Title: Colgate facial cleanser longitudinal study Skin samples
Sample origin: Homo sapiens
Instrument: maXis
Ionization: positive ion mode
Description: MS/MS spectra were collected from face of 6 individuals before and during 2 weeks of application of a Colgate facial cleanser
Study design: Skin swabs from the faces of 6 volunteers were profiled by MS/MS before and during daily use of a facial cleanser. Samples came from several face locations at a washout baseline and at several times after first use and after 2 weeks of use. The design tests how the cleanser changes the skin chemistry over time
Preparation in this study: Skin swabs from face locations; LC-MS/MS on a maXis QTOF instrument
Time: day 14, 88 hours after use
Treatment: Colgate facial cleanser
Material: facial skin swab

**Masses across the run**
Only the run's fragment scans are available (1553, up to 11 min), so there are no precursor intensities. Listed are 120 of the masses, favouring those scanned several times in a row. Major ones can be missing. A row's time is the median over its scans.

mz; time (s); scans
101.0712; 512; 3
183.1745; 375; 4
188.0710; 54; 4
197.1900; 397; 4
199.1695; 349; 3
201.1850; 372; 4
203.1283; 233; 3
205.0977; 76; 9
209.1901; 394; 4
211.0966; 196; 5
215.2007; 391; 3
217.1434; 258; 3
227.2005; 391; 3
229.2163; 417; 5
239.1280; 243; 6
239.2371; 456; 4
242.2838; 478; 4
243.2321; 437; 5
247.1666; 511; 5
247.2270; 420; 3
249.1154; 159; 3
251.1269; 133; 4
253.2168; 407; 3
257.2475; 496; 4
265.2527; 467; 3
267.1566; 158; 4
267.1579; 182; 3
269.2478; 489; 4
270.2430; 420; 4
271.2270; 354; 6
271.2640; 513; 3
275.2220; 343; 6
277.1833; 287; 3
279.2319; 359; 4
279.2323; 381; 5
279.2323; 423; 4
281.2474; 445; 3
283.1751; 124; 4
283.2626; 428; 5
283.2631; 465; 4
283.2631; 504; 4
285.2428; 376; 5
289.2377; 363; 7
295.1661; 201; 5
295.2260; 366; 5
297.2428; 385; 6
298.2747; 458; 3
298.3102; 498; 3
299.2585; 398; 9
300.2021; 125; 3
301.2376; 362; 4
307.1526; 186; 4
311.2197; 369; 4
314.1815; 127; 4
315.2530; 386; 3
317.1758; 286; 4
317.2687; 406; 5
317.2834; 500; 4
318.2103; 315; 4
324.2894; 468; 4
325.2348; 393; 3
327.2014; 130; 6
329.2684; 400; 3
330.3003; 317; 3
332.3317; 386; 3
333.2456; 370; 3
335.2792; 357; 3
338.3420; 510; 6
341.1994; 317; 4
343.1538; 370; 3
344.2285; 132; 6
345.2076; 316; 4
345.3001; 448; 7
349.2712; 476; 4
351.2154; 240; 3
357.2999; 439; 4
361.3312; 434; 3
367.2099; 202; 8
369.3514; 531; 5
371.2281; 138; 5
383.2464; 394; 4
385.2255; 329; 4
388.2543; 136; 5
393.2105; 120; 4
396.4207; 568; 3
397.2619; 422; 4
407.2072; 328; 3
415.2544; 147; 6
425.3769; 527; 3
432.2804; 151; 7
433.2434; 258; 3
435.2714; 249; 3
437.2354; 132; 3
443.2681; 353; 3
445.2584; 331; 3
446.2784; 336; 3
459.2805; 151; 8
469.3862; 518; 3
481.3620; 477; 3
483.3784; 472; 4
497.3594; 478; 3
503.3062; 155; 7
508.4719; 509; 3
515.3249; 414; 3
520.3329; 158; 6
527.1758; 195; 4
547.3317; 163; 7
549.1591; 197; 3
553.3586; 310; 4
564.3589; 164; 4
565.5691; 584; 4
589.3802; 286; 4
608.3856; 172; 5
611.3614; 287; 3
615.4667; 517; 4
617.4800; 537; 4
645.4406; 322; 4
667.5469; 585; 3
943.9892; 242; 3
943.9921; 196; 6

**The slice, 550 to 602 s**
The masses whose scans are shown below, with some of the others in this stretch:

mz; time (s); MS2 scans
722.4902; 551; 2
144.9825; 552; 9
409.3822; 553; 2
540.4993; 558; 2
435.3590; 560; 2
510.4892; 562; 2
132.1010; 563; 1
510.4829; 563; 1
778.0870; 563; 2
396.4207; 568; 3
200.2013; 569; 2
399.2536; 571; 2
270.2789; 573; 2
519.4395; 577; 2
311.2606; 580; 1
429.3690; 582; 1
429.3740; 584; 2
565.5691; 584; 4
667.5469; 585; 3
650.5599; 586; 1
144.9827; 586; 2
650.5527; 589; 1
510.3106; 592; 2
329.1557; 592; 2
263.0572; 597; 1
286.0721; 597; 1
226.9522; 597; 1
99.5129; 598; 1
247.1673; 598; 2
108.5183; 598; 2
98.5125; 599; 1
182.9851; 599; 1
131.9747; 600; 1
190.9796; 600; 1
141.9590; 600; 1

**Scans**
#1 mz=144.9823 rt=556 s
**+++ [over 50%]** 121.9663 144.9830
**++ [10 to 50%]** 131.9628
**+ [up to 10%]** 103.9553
Likely inorganic or metal-containing ion.

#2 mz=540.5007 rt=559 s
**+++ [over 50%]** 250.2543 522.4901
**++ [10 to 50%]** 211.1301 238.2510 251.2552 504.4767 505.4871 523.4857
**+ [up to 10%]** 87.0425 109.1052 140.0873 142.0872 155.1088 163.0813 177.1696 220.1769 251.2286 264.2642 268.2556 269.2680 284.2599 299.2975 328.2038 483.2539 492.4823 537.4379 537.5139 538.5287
Best ion formula, uncertain: C33H66NO4+.
Peak formulas, by exact mass: 142.0872: C7H12NO2+; 238.2510: C16H32N+; 250.2543: C17H32N+; 284.2599: C17H34NO2+; 504.4767: C33H62NO2+ (loss of 2 H2O); 522.4901: C33H64NO3+ (loss of H2O)

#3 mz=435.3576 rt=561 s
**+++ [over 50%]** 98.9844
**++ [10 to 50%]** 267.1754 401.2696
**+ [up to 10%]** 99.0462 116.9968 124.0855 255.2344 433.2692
Likely formula C24H51O4P ([M+H]+, ion C24H52O4P+). This scan alone may not settle the call.
Chance of each structure for C24H51O4P [M+H]+: Tris(2-ethylhexyl)phosphate, CCCCC(CC)COP(=O)(OCC(CC)CCCC)OCC(CC)CCCC (0.23); didodecyl hydrogen phosphate, CCCCCCCCCCCCOP(=O)(O)OCCCCCCCCCCCC (0.04); other (0.73)
Peak formulas, by exact mass: 98.9844: H4O4P+

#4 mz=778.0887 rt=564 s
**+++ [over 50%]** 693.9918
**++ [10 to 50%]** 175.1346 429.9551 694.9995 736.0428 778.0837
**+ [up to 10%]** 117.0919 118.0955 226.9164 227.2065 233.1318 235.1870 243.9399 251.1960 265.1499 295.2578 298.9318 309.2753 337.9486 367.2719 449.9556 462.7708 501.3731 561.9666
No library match. No formula scored well. Neutral losses: C3H6 to 736.0428. Low-mass fragments fit 117.0919 C6H13O2+.

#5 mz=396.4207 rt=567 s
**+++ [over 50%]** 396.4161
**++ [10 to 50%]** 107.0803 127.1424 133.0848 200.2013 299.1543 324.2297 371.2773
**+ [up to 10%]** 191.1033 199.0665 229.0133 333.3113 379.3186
Best ion formula, uncertain: C26H54NO+. This scan alone may not settle the call.

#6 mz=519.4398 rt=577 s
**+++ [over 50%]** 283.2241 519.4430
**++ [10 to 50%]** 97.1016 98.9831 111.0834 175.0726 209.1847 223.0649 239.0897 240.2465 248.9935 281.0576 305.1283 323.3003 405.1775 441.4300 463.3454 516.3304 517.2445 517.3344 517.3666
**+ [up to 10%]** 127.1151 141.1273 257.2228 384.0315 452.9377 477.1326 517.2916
Best ion formula, uncertain: C33H59O4+.

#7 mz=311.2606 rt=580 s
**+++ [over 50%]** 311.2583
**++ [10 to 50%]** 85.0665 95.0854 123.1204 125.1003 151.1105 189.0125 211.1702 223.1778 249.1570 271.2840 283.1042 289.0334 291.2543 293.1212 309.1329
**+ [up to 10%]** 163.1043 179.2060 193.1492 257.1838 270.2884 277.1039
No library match. No formula scored well. Neutral losses: HF to 291.2543. Low-mass fragments fit 95.0854 C7H11+.

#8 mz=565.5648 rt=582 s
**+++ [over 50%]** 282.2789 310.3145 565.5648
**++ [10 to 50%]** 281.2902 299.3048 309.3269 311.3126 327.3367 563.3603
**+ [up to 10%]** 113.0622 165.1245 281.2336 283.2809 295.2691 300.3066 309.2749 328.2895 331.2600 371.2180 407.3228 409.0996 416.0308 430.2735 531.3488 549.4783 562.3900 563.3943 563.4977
Composition C36H73N2O2+; not identified further. This scan alone may not settle the call.

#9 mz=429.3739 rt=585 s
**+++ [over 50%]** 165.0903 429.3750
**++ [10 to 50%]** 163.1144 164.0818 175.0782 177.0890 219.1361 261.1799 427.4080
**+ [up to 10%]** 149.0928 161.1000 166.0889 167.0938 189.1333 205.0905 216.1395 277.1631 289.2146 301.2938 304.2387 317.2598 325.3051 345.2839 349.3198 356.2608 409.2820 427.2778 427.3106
Best ion formula, uncertain: C29H49O2+.

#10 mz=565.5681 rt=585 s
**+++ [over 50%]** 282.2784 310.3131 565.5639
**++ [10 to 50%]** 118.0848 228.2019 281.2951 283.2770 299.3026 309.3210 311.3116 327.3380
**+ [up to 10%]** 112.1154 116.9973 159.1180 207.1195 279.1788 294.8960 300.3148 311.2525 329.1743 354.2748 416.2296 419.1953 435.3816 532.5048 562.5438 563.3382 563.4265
Composition C36H73N2O2+; not identified further. This scan alone may not settle the call.

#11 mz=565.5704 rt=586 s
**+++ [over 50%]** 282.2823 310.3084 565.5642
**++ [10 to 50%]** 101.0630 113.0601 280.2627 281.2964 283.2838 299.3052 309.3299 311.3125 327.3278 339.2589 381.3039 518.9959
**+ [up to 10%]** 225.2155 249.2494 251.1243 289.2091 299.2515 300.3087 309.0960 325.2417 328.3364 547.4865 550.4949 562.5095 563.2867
Composition C36H73N2O2+; not identified further. This scan alone may not settle the call.

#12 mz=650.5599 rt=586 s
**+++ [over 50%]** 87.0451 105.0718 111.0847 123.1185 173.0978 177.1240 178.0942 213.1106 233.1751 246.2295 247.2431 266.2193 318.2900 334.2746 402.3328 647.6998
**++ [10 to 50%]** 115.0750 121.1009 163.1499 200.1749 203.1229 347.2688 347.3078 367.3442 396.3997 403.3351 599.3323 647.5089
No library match. No formula scored well. Low-mass fragments fit 121.1009 C9H13+, 87.0451 C4H7O2+.

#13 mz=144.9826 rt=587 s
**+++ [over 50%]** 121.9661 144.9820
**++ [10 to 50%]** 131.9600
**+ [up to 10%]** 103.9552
Best ion formula, uncertain: C5H2N2NaS+. This scan alone may not settle the call.

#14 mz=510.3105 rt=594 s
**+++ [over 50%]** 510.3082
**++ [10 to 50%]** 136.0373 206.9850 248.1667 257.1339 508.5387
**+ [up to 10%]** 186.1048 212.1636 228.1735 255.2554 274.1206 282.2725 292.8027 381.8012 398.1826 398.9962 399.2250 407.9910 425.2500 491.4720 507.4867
Best ion formula, uncertain: C33H40N3O2+. This scan alone may not settle the call.

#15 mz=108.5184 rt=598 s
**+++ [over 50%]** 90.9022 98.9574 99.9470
Likely inorganic or metal-containing ion. This scan alone may not settle the call.

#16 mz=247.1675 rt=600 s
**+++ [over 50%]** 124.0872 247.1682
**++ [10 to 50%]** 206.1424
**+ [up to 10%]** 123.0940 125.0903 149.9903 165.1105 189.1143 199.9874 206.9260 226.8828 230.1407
Composition C12H19N6+; not identified further. This scan alone may not settle the call.
Peak formulas, by exact mass: 124.0872: C6H10N3+; 189.1143: C10H13N4+ (loss of C2H6N2); 230.1407: C12H16N5+ (loss of NH3); 247.1682: C12H19N6+ (precursor)

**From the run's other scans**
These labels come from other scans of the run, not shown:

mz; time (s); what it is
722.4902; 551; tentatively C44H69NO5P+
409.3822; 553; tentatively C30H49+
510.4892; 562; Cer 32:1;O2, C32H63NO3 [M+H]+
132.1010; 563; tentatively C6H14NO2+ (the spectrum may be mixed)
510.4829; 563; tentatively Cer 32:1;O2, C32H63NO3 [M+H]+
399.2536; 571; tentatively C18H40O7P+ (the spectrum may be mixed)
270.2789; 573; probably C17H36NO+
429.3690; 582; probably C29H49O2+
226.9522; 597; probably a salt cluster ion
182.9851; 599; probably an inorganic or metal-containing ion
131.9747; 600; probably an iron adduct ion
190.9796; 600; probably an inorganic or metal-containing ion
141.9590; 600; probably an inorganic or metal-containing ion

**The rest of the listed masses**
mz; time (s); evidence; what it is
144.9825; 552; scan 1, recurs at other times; probably an inorganic or metal-containing ion (perhaps background, or a peak's tail)
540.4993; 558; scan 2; tentatively C33H66NO4+
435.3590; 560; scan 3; probably C24H51O4P [M+H]+
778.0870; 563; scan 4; not assigned
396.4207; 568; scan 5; tentatively C26H54NO+
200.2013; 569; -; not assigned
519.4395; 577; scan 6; tentatively C33H59O4+
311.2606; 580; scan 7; not assigned
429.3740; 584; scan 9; tentatively C29H49O2+
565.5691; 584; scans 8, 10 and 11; probably C36H73N2O2+
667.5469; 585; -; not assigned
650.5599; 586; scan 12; not assigned
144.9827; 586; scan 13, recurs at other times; tentatively C5H2N2NaS+ (perhaps background, or a peak's tail)
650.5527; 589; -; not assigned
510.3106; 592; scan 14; tentatively C33H40N3O2+
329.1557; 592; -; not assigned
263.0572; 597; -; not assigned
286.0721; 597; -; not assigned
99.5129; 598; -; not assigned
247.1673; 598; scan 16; probably C12H19N6+
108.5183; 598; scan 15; probably an inorganic or metal-containing ion
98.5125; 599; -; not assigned